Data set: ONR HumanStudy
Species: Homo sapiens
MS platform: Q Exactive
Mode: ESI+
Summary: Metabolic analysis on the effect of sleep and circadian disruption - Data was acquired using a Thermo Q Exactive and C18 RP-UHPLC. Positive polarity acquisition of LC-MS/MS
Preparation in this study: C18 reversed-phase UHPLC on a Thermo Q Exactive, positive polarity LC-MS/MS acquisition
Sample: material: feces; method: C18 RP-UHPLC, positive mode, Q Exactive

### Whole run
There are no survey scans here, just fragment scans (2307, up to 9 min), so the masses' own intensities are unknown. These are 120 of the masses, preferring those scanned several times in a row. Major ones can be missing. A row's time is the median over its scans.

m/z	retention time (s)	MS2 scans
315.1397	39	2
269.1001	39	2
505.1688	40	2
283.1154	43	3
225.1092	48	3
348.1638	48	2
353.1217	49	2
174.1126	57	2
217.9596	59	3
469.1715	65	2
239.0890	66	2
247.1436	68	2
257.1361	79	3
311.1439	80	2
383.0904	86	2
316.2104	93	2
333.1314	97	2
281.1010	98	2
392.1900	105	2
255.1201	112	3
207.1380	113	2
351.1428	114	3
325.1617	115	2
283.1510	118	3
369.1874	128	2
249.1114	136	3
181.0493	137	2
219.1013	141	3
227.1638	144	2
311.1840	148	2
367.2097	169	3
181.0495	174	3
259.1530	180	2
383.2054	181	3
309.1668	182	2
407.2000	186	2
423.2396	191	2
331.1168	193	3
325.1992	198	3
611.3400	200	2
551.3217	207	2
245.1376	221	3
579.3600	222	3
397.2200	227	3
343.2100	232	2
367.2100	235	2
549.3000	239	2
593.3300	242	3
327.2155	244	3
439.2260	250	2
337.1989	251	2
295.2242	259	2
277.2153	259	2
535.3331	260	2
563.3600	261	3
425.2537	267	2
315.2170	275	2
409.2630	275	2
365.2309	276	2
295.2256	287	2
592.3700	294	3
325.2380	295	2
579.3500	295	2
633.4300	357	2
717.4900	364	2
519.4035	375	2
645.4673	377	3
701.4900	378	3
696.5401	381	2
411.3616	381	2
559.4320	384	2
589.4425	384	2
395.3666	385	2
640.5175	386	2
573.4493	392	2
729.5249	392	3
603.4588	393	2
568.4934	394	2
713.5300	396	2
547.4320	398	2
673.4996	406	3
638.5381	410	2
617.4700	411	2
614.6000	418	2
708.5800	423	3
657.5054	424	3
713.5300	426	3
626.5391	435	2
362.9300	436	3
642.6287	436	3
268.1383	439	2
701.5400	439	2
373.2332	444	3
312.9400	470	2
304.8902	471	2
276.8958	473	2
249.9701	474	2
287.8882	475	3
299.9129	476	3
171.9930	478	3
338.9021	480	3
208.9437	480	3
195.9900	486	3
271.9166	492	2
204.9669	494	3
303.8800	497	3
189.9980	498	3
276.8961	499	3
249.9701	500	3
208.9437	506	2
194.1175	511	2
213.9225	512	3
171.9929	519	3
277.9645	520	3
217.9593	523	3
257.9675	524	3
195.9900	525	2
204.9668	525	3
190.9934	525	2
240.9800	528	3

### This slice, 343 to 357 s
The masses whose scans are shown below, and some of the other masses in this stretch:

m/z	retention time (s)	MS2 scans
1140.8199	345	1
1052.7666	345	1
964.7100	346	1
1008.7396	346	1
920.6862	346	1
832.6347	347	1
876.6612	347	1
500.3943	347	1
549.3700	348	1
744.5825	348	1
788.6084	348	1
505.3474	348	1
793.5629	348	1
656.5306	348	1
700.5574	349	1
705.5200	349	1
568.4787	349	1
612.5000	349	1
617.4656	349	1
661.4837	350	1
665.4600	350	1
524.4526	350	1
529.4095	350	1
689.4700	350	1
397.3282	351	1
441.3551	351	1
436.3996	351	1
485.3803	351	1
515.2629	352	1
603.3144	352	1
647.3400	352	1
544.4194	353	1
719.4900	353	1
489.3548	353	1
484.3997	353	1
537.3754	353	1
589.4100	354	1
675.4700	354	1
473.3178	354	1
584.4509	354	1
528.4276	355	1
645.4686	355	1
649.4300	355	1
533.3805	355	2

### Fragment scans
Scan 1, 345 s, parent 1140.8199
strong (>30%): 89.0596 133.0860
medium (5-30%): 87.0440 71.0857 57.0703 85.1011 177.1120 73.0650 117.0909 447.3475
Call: Tentatively Polyethylene glycol cetyl ether, CCCCCCCCCCCCCCCCOCCOCCOCCOCCOCCOCCOCCOCCOCCOCCOCCOCCOCCOCCOCCOCCOCCOCCOCCOCCO or a related isomer (C56H114O21, [M+NH4]+). Confidence 0.50.
Peaks: 57.0703 C4H9+ | 71.0857 C5H11+ | 73.0650 C4H9O+ | 85.1011 C6H13+ | 87.0440 C4H7O2+ | 89.0596 C4H9O2+ | 117.0909 C6H13O2+ | 133.0860 C6H13O3+ | 177.1120 C8H17O4+ | 447.3475 C28H47O4+
Structure candidates for C56H114O21 [M+NH4]+, most likely first: Polyethylene glycol cetyl ether, CCCCCCCCCCCCCCCCOCCOCCOCCOCCOCCOCCOCCOCCOCCOCCOCCOCCOCCOCCOCCOCCOCCOCCOCCOCCO 0.37 | not listed 0.63

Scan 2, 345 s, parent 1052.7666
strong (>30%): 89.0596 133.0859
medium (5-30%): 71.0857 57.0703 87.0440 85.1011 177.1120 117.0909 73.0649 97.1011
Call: Tentatively CCCCCCCCCCCCCCCCOCCOCCOCCOCCOCCOCCOCCOCCOCCOCCOCCOCCOCCOCCOCCOCCOCCOCCO or a related isomer (C52H106O19, [M+NH4]+). Confidence 0.66. Class: Organooxygen compounds.
Peaks: 57.0703 C4H9+ | 71.0857 C5H11+ | 73.0649 C4H9O+ | 85.1011 C6H13+ | 87.0440 C4H7O2+ | 89.0596 C4H9O2+ | 97.1011 C7H13+ | 117.0909 C6H13O2+ | 133.0859 C6H13O3+ | 177.1120 C8H17O4+

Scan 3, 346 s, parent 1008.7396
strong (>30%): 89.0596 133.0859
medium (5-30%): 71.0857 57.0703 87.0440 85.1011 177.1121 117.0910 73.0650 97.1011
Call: Tentatively CCCCCCCCCCCCCCCCOCCOCCOCCOCCOCCOCCOCCOCCOCCOCCOCCOCCOCCOCCOCCOCCOCCO or a related isomer (C50H102O18, [M+NH4]+). Confidence 0.54.
Peaks: 57.0703 C4H9+ | 71.0857 C5H11+ | 73.0650 C4H9O+ | 85.1011 C6H13+ | 87.0440 C4H7O2+ | 89.0596 C4H9O2+ | 97.1011 C7H13+ | 117.0910 C6H13O2+ | 133.0859 C6H13O3+ | 177.1121 C8H17O4+

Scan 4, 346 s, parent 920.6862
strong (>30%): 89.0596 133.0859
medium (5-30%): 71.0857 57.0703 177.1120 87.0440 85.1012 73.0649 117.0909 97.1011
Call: [M+NH4]+ of C46H94O16; probably CCCCCCCCCCCCCCCCOCCOCCOCCOCCOCCOCCOCCOCCOCCOCCOCCOCCOCCOCCOCCO or a near isomer. Confidence 0.73.
Peaks: 57.0703 C4H9+ | 71.0857 C5H11+ | 73.0649 C4H9O+ | 85.1012 C6H13+ | 87.0440 C4H7O2+ | 89.0596 C4H9O2+ | 97.1011 C7H13+ | 117.0909 C6H13O2+ | 133.0859 C6H13O3+ | 177.1120 C8H17O4+

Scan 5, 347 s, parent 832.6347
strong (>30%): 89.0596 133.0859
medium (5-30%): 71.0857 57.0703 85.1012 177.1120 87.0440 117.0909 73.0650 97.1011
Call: Tentatively CCCCCCCCCCCCCCCCOCCOCCOCCOCCOCCOCCOCCOCCOCCOCCOCCOCCOCCO or a related isomer (C42H86O14, [M+NH4]+). Confidence 0.56. Class: Organooxygen compounds.
Peaks: 57.0703 C4H9+ | 71.0857 C5H11+ | 73.0650 C4H9O+ | 85.1012 C6H13+ | 87.0440 C4H7O2+ | 89.0596 C4H9O2+ | 97.1011 C7H13+ | 117.0909 C6H13O2+ | 133.0859 C6H13O3+ | 177.1120 C8H17O4+

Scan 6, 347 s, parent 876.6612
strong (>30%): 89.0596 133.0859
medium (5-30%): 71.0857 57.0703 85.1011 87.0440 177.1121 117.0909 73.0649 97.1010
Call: Tentatively CCCCCCCCCCCCCCCCOCCOCCOCCOCCOCCOCCOCCOCCOCCOCCOCCOCCOCCOCCO or a related isomer (C44H90O15, [M+NH4]+). Confidence 0.60. Class: Organooxygen compounds.
Peaks: 57.0703 C4H9+ | 71.0857 C5H11+ | 73.0649 C4H9O+ | 85.1011 C6H13+ | 87.0440 C4H7O2+ | 89.0596 C4H9O2+ | 97.1010 C7H13+ | 117.0909 C6H13O2+ | 133.0859 C6H13O3+ | 177.1121 C8H17O4+

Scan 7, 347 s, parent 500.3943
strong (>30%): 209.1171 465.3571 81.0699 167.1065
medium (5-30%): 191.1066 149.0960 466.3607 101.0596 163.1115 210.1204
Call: Ion C28H54NO6+, likely [M+NH4]+ of C28H50O6; structure open. A better scan would help confirm this. Confidence 0.86.
Peaks: 81.0699 C6H9+ | 101.0596 C5H9O2+ | 163.1115 C11H15O+ | 167.1065 C10H15O2+ | 191.1066 C12H15O2+ | 209.1171 C12H17O3+ | 465.3571 C28H49O5+

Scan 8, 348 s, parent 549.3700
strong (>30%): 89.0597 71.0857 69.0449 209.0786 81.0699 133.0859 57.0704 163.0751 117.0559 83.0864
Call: By mass alone: 89.0597 C4H9O2+, 83.0864 C6H11+, 81.0699 C6H9+, 71.0857 C5H11+, 69.0449 C3H5N2+, 57.0704 C4H9+. Commonly read as 89.0597 (polyethylene glycol unit), though other structures fit.

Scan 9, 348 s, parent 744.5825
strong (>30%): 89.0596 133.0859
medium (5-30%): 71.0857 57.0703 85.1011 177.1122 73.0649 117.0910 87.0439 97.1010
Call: Ion C38H82NO12+, likely [M+NH4]+ of C38H78O12; structure open. Confidence 0.99. Class: Organooxygen compounds.
Peaks: 57.0703 C4H9+ | 71.0857 C5H11+ | 73.0649 C4H9O+ | 85.1011 C6H13+ | 87.0439 C4H7O2+ | 89.0596 C4H9O2+ | 97.1010 C7H13+ | 117.0910 C6H13O2+ | 133.0859 C6H13O3+ | 177.1122 C8H17O4+
Structure candidates for C38H78O12 [M+NH4]+, most likely first: CCCCCCCCCCCCCCCCOCCOCCOCCOCCOCCOCCOCCOCCOCCOCCOCCO 0.44 | not listed 0.56

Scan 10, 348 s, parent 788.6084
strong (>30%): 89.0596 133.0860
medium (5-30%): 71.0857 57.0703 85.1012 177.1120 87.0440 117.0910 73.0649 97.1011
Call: Ion C40H86NO13+, likely [M+NH4]+ of C40H82O13; structure open. Confidence 0.99. Class: Organooxygen compounds.
Peaks: 57.0703 C4H9+ | 71.0857 C5H11+ | 73.0649 C4H9O+ | 85.1012 C6H13+ | 87.0440 C4H7O2+ | 89.0596 C4H9O2+ | 97.1011 C7H13+ | 117.0910 C6H13O2+ | 133.0860 C6H13O3+ | 177.1120 C8H17O4+

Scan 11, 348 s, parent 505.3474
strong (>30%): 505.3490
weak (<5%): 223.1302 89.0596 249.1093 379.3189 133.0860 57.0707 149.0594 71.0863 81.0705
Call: Appears at about the same time as scan 7, and the two masses fit one molecule, C28H50O6, as [M+NH4]+ there and [M+Na]+ here. The ion is then C28H50NaO6+.
Peaks: 57.0707 C4H9+ | 71.0863 C5H11+ | 81.0705 C6H9+ | 149.0594 C9H9O2+ | 223.1302 C11H20NaO3+ | 249.1093 C12H18NaO4+ | 505.3490 C28H50NaO6+ precursor

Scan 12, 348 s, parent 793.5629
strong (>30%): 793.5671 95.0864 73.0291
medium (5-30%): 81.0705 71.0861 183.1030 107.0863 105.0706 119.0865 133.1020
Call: Comes out with scan 10, and together they fit one molecule, C40H82O13, as [M+NH4]+ there and [M+Na]+ here. That would make the ion C40H82NaO13+.
Peaks: 71.0861 C5H11+ | 73.0291 C3H5O2+ | 81.0705 C6H9+ | 95.0864 C7H11+ | 105.0706 C8H9+ | 107.0863 C8H11+ | 119.0865 C9H11+ | 133.1020 C10H13+ | 183.1030 C10H15O3+ | 793.5671 C40H82NaO13+ precursor

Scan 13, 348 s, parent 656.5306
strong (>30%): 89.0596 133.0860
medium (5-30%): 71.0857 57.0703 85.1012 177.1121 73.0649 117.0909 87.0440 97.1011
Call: [M+NH4]+ of C34H70O10; probably CCCCCCCCCCCCCCCCOCCOCCOCCOCCOCCOCCOCCOCCOCCO or a near isomer. Confidence 0.70. Class: Organooxygen compounds.
Peaks: 57.0703 C4H9+ | 71.0857 C5H11+ | 73.0649 C4H9O+ | 85.1012 C6H13+ | 87.0440 C4H7O2+ | 97.1011 C7H13+ | 117.0909 C6H13O2+

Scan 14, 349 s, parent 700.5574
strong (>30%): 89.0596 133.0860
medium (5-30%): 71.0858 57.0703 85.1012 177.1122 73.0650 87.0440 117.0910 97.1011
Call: Tentative composition C36H78NO11+. Confidence 0.77.
Peaks: 57.0703 C4H9+ | 71.0858 C5H11+ | 73.0650 C4H9O+ | 85.1012 C6H13+ | 87.0440 C4H7O2+ | 89.0596 C4H9O2+ | 97.1011 C7H13+ | 117.0910 C6H13O2+ | 133.0860 C6H13O3+ | 177.1122 C8H17O4+
Structure candidates for C36H74O11 [M+NH4]+, most likely first: CCCCCCCCCCCCCCCCOCCOCCOCCOCCOCCOCCOCCOCCOCCOCCO 0.04 | CCCCCCCCCCCCOCC(C)OCC(C)OCC(C)OCC(C)OCCOCCOCCOCCOCCOCCO 0.04 | CCCCCCCCCCCCCCOCC(C)OCC(C)OCCOCCOCCOCCOCCOCCOCCOCCO (in silico) 0.03 | not listed 0.89

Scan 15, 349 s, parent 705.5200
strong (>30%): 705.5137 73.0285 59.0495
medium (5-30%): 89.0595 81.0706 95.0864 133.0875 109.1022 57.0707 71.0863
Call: By mass alone: 109.1022 C8H13+, 95.0864 C7H11+, 89.0595 C4H9O2+, 81.0706 C6H9+, 73.0285 C3H5O2+, 71.0863 C5H11+, 59.0495 C3H7O+, 57.0707 C4H9+. Commonly read as 89.0595 (polyethylene glycol unit), though other structures fit.

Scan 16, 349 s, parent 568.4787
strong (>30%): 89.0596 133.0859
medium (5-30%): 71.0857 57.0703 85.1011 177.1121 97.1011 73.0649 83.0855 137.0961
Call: Tentatively CCCCCCCCCCCCCCCCOCCOCCOCCOCCOCCOCCOCCO or a related isomer (C30H62O8, [M+NH4]+). Confidence 0.64. Class: Organooxygen compounds.
Peaks: 57.0703 C4H9+ | 71.0857 C5H11+ | 73.0649 C4H9O+ | 83.0855 C6H11+ | 85.1011 C6H13+ | 97.1011 C7H13+ | 137.0961 C9H13O+

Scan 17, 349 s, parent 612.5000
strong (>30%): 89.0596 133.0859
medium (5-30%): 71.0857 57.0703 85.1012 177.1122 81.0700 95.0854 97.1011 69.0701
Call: Ion C32H70NO9+, likely [M+NH4]+ of C32H66O9; structure open. Confidence 0.83.
Peaks: 57.0703 C4H9+ | 69.0701 C5H9+ | 71.0857 C5H11+ | 81.0700 C6H9+ | 85.1012 C6H13+ | 95.0854 C7H11+ | 97.1011 C7H13+
Structure candidates for C32H66O9 [M+NH4]+, most likely first: CCCCCCCCCCCCCCCCOCCOCCOCCOCCOCCOCCOCCOCCO 0.48 | CCCCCCCCCCCCCCCCC(O)COCCOCCOCCOCCOCCOCCOCCO 0.04 | not listed 0.48

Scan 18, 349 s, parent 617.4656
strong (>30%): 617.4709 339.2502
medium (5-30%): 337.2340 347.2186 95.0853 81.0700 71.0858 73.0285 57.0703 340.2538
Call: By mass alone: 95.0853 C7H11+, 81.0700 C6H9+, 73.0285 C3H5O2+, 71.0858 C5H11+, 57.0703 C4H9+.

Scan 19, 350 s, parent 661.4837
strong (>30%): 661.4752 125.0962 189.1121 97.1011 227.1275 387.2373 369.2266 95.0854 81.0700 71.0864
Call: Comes out with scan 13, and together they fit one molecule, C34H70O10, as [M+NH4]+ there and [M+Na]+ here. From this scan alone: By mass alone: 97.1011 C7H13+, 95.0854 C7H11+, 81.0700 C6H9+, 71.0864 C5H11+.

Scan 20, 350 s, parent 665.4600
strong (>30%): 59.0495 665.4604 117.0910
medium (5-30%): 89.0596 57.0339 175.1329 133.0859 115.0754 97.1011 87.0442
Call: Ion C36H66NaO9+, likely [M+Na]+ of C36H66O9; structure open. Confidence 0.87.
Peaks: 57.0339 C3H5O+ | 59.0495 C3H7O+ | 87.0442 C4H7O2+ | 97.1011 C7H13+ | 115.0754 C6H11O2+ | 117.0910 C6H13O2+ | 175.1329 C9H19O3+ | 665.4604 C36H66NaO9+ precursor

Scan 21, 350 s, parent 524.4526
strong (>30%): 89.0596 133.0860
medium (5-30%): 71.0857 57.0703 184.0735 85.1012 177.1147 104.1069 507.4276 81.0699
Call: Tentatively CCCCCCCCCCCCCCCCOCCOCCOCCOCCOCCOCCO or a related isomer (C28H58O7, [M+NH4]+). Confidence 0.62. Class: Organooxygen compounds.
Peaks: 57.0703 C4H9+ | 71.0857 C5H11+ | 81.0699 C6H9+ | 85.1012 C6H13+ | 507.4276 C28H59O7+

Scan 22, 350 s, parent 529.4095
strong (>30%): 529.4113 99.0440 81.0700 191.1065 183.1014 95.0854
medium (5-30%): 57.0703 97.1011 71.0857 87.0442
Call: Appears at about the same time as scan 21, and together they fit one molecule, C28H58O7, as [M+NH4]+ there and [M+Na]+ here. Going by this scan only: Tentative composition C30H57O7+. Another ion of the same compound would help confirm this. Confidence 0.83.
Peaks: 57.0703 C4H9+ | 71.0857 C5H11+ | 81.0700 C6H9+ | 87.0442 C4H7O2+ | 95.0854 C7H11+ | 97.1011 C7H13+ | 99.0440 C5H7O2+ | 183.1014 C10H15O3+ | 191.1065 C12H15O2+ | 529.4113 C30H57O7+ precursor

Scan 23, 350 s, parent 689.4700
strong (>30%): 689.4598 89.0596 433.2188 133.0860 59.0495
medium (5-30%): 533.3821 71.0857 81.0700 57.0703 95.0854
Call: By mass alone: 95.0854 C7H11+, 89.0596 C4H9O2+, 81.0700 C6H9+, 71.0857 C5H11+, 59.0495 C3H7O+, 57.0703 C4H9+. Commonly read as 89.0596 (polyethylene glycol unit), though other structures fit.

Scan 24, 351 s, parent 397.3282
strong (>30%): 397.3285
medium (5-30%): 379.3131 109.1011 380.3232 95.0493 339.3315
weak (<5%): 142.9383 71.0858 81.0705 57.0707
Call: Tentative composition C24H45O4+. Another ion of the same compound would help confirm this.

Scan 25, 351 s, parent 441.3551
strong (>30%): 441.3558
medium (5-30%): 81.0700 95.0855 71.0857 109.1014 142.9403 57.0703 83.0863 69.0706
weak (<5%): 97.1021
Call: Tentative composition C26H49O5+. Confidence 0.63.
Peaks: 57.0703 C4H9+ | 69.0706 C5H9+ | 71.0857 C5H11+ | 81.0700 C6H9+ | 83.0863 C6H11+ | 95.0855 C7H11+ | 97.1021 C7H13+ | 109.1014 C8H13+ | 441.3558 C26H49O5+ precursor

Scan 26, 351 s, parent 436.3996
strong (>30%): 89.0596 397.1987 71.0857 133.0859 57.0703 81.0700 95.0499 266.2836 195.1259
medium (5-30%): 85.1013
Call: Ion C24H54NO5+, likely [M+NH4]+ of C24H50O5; structure open. Confidence 0.91. Class: Organooxygen compounds. A better scan would help confirm this.
Peaks: 57.0703 C4H9+ | 71.0857 C5H11+ | 81.0700 C6H9+ | 85.1013 C6H13+ | 95.0499 C6H7O+

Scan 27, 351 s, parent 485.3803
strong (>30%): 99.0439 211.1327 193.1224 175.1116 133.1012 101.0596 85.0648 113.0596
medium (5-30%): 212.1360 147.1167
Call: Ion C26H54NaO6+, likely [M+Na]+ of C26H54O6; structure open. Confidence 0.87. Class: Organooxygen compounds. Another ion of the same compound would help confirm this.
Peaks: 85.0648 C5H9O+ | 99.0439 C5H7O2+ | 101.0596 C5H9O2+ | 113.0596 C6H9O2+ | 133.1012 C10H13+ | 147.1167 C11H15+ | 175.1116 C12H15O+ | 193.1224 C12H17O2+ | 211.1327 C12H19O3+

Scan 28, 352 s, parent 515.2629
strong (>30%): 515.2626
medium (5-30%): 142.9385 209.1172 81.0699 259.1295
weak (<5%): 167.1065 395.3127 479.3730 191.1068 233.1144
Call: By mass alone: 81.0699 C6H9+.

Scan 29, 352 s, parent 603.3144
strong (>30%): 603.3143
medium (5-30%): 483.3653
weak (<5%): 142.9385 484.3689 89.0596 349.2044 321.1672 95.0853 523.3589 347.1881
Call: Losses from the precursor: SO3 to 523.3589. By mass alone: 95.0853 C7H11+, 89.0596 C4H9O2+. Commonly read as 89.0596 (polyethylene glycol unit), though other structures fit.

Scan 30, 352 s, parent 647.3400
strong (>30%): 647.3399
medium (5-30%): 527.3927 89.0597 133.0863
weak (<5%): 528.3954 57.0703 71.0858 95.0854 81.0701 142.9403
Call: By mass alone: 95.0854 C7H11+, 89.0597 C4H9O2+, 81.0701 C6H9+, 71.0858 C5H11+, 57.0703 C4H9+. Commonly read as 89.0597 (polyethylene glycol unit), though other structures fit.

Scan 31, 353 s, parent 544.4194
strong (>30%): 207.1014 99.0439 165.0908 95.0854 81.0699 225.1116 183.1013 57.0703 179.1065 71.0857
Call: Tentative composition C30H58NO7+. Confidence 0.85.
Peaks: 57.0703 C4H9+ | 71.0857 C5H11+ | 81.0699 C6H9+ | 95.0854 C7H11+ | 99.0439 C5H7O2+ | 165.0908 C10H13O2+ | 179.1065 C11H15O2+ | 183.1013 C10H15O3+ | 207.1014 C12H15O3+ | 225.1116 C12H17O4+

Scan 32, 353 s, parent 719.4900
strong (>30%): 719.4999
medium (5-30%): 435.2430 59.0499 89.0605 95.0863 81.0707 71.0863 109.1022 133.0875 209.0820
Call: By mass alone: 109.1022 C8H13+, 95.0863 C7H11+, 89.0605 C4H9O2+, 81.0707 C6H9+, 71.0863 C5H11+, 59.0499 C3H7O+. Commonly read as 89.0605 (polyethylene glycol unit), though other structures fit.

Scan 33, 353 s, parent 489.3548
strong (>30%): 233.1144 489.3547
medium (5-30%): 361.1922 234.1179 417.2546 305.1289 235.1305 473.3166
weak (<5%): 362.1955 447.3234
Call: Ion C28H50NaO5+, likely [M+Na]+ of C28H50O5; structure open. Confidence 0.89.
Peaks: 233.1144 C12H18NaO3+ | 235.1305 C12H20NaO3+ | 489.3547 C28H50NaO5+ precursor

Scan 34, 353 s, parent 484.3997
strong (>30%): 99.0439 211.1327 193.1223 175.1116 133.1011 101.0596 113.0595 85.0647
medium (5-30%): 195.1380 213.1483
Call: Comes out with scan 33, and the two masses fit one molecule, C28H50O5, as [M+Na]+ there and [M+NH4]+ here. The ion is then C28H54NO5+.
Peaks: 85.0647 C5H9O+ | 99.0439 C5H7O2+ | 101.0596 C5H9O2+ | 113.0595 C6H9O2+ | 133.1011 C10H13+ | 175.1116 C12H15O+ | 193.1223 C12H17O2+ | 195.1380 C12H19O2+ | 211.1327 C12H19O3+ | 213.1483 C12H21O3+

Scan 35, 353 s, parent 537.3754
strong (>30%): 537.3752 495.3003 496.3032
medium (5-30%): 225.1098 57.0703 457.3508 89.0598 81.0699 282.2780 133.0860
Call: Tentative composition C29H54NaO7+. Confidence 0.90. Class: Glycerolipids. A better scan would help confirm this.
Peaks: 57.0703 C4H9+ | 81.0699 C6H9+ | 225.1098 C10H18NaO4+ | 537.3752 C29H54NaO7+ precursor

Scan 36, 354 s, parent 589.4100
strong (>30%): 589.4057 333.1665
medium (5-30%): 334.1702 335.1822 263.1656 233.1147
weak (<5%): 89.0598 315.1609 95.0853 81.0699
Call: Appears at about the same time as scan 16, and together they fit one molecule, C30H62O8, as [M+NH4]+ there and [M+K]+ here. Going by this scan only: Tentative composition C33H58NaO7+. A better scan would help confirm this. Confidence 0.62.
Peaks: 81.0699 C6H9+ | 95.0853 C7H11+ | 233.1147 C12H18NaO3+ | 263.1656 C16H23O3+ | 315.1609 C19H23O4+ | 333.1665 C17H26NaO5+ | 335.1822 C17H28NaO5+ | 589.4057 C33H58NaO7+ precursor

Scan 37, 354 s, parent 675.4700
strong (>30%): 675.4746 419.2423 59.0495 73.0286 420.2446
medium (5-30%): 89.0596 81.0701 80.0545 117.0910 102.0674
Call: By mass alone: 89.0596 C4H9O2+, 81.0701 C6H9+, 73.0286 C3H5O2+, 59.0495 C3H7O+. Commonly read as 89.0596 (polyethylene glycol unit), though other structures fit.

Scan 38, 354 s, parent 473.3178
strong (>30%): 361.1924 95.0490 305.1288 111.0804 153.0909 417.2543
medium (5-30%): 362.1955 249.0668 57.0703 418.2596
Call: Ion C29H46O3P+, likely [M+H]+ of C29H45O3P; structure open. Confidence 0.88. Class: Benzene and substituted derivatives. A better scan would help confirm this.
Peaks: 57.0703 C4H9+ | 249.0668 C13H14O3P+ | 305.1288 C17H22O3P+ | 361.1924 C21H30O3P+ | 417.2543 C25H38O3P+
Structure candidates for C29H45O3P [M+H]+, most likely first: CC(C)(C)c1ccc(OP(C)(=O)Oc2ccc(C(C)(C)C)cc2C(C)(C)C)c(C(C)(C)C)c1 0.22 | bis(2,4-ditert-butylphenyl) methyl phosphite, COP(Oc1ccc(C(C)(C)C)cc1C(C)(C)C)Oc1ccc(C(C)(C)C)cc1C(C)(C)C 0.12 | Cc1cc(C(C)(C)C)c(OP(O)Oc2ccc(C(C)(C)C)cc2C(C)(C)C)c(C(C)(C)C)c1 0.10 | not listed 0.56

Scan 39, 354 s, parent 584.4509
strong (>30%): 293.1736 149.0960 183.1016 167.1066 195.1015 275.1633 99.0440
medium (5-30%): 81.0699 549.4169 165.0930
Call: Tentative composition C33H62NO7+. Confidence 0.58.
Peaks: 81.0699 C6H9+ | 99.0440 C5H7O2+ | 167.1066 C10H15O2+ | 183.1016 C10H15O3+ | 195.1015 C11H15O3+ | 275.1633 C17H23O3+ | 293.1736 C17H25O4+ | 549.4169 C33H57O6+

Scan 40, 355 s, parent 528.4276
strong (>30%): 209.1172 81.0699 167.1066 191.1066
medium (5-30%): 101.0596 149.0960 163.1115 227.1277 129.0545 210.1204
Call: Ion C30H58NO6+, likely [M+NH4]+ of C30H54O6; structure open. Confidence 0.96.
Peaks: 81.0699 C6H9+ | 101.0596 C5H9O2+ | 129.0545 C6H9O3+ | 163.1115 C11H15O+ | 167.1066 C10H15O2+ | 191.1066 C12H15O2+ | 209.1172 C12H17O3+ | 227.1277 C12H19O4+

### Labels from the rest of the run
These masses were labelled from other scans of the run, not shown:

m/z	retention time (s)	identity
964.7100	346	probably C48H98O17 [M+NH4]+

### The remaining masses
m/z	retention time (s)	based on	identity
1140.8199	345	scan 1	tentatively Polyethylene glycol cetyl ether or an isomer, C56H114O21 [M+NH4]+, usually a lab contaminant
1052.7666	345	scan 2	tentatively CCCCCCCCCCCCCCCCOCCOCCOCCOCCOCCOCCOCCOCCOCCOCCOCCOCCOCCOCCOCCOCCOCCOCCO or an isomer, C52H106O19 [M+NH4]+, usually a lab contaminant
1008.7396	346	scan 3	tentatively CCCCCCCCCCCCCCCCOCCOCCOCCOCCOCCOCCOCCOCCOCCOCCOCCOCCOCCOCCOCCOCCOCCO or an isomer, C50H102O18 [M+NH4]+, usually a lab contaminant
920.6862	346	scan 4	likely CCCCCCCCCCCCCCCCOCCOCCOCCOCCOCCOCCOCCOCCOCCOCCOCCOCCOCCOCCOCCO or an isomer, C46H94O16 [M+NH4]+, usually a lab contaminant
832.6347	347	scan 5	tentatively CCCCCCCCCCCCCCCCOCCOCCOCCOCCOCCOCCOCCOCCOCCOCCOCCOCCOCCO or an isomer, C42H86O14 [M+NH4]+, usually a lab contaminant
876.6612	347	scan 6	tentatively CCCCCCCCCCCCCCCCOCCOCCOCCOCCOCCOCCOCCOCCOCCOCCOCCOCCOCCOCCO or an isomer, C44H90O15 [M+NH4]+, usually a lab contaminant
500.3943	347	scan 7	probably C28H50O6 [M+NH4]+
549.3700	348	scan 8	not assigned
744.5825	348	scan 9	probably C38H78O12 [M+NH4]+
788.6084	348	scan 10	probably C40H82O13 [M+NH4]+
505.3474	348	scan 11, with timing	probably [M+Na]+ of the molecule that gives 500.3943 (C28H50O6)
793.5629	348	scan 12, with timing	probably [M+Na]+ of the molecule that gives 788.6084 (C40H82O13)
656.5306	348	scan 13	likely CCCCCCCCCCCCCCCCOCCOCCOCCOCCOCCOCCOCCOCCOCCO or an isomer, C34H70O10 [M+NH4]+, usually a lab contaminant
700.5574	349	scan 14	tentatively C36H78NO11+
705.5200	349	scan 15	not assigned
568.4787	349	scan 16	tentatively CCCCCCCCCCCCCCCCOCCOCCOCCOCCOCCOCCOCCO or an isomer, C30H62O8 [M+NH4]+, usually a lab contaminant
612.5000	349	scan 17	probably C32H66O9 [M+NH4]+
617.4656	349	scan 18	not assigned
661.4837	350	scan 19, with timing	probably [M+Na]+ of the molecule that gives 656.5306 (likely CCCCCCCCCCCCCCCCOCCOCCOCCOCCOCCOCCOCCOCCOCCO or an isomer), usually a lab contaminant
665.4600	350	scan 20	probably C36H66O9 [M+Na]+
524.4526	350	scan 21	tentatively CCCCCCCCCCCCCCCCOCCOCCOCCOCCOCCOCCO or an isomer, C28H58O7 [M+NH4]+, usually a lab contaminant
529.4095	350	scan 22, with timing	tentatively C30H57O7+, though it may just be [M+Na]+ of the molecule that gives 524.4526 (tentatively CCCCCCCCCCCCCCCCOCCOCCOCCOCCOCCOCCO or an isomer), usually a lab contaminant
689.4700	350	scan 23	not assigned
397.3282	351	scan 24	tentatively C24H45O4+
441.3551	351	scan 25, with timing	tentatively C26H49O5+, though it may just be [M+Na]+ of the molecule that gives 436.3996 (C24H50O5)
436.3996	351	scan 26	probably C24H50O5 [M+NH4]+
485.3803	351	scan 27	probably C26H54O6 [M+Na]+
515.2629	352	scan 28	not assigned
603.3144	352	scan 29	not assigned
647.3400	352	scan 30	not assigned
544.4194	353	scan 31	tentatively C30H58NO7+
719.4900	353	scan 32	not assigned
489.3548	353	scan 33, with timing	probably [M+Na]+ of the molecule that gives 484.3997 (C28H50O5)
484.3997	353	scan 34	probably C28H50O5 [M+NH4]+
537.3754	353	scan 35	tentatively C29H54NaO7+
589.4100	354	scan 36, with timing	tentatively C33H58NaO7+, though it may just be [M+K]+ of the molecule that gives 568.4787 (tentatively CCCCCCCCCCCCCCCCOCCOCCOCCOCCOCCOCCOCCO or an isomer), usually a lab contaminant
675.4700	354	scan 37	not assigned
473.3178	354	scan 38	probably C29H45O3P [M+H]+
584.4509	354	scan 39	tentatively C33H62NO7+
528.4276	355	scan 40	probably C30H54O6 [M+NH4]+
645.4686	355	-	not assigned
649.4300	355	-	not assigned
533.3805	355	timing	probably [M+Na]+ of the molecule that gives 528.4276 (C30H54O6)

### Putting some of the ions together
- At 347 s, 2 masses probably come from one molecule, C28H50O6: 500.3943 [M+NH4]+ and 505.3474 [M+Na]+.
- At 348 s, 2 masses probably come from one molecule, C40H82O13: 788.6084 [M+NH4]+ and 793.5629 [M+Na]+.
- At 348 s, 2 masses probably come from one molecule, likely CCCCCCCCCCCCCCCCOCCOCCOCCOCCOCCOCCOCCOCCOCCO or an isomer (C34H70O10), usually a lab contaminant: 656.5306 [M+NH4]+ and 661.4837 [M+Na]+.
- At 353 s, 2 masses probably come from one molecule, C28H50O5: 484.3997 [M+NH4]+ and 489.3548 [M+Na]+.
- At 355 s, 2 masses probably come from one molecule, C30H54O6: 528.4276 [M+NH4]+ and 533.3805 [M+Na]+.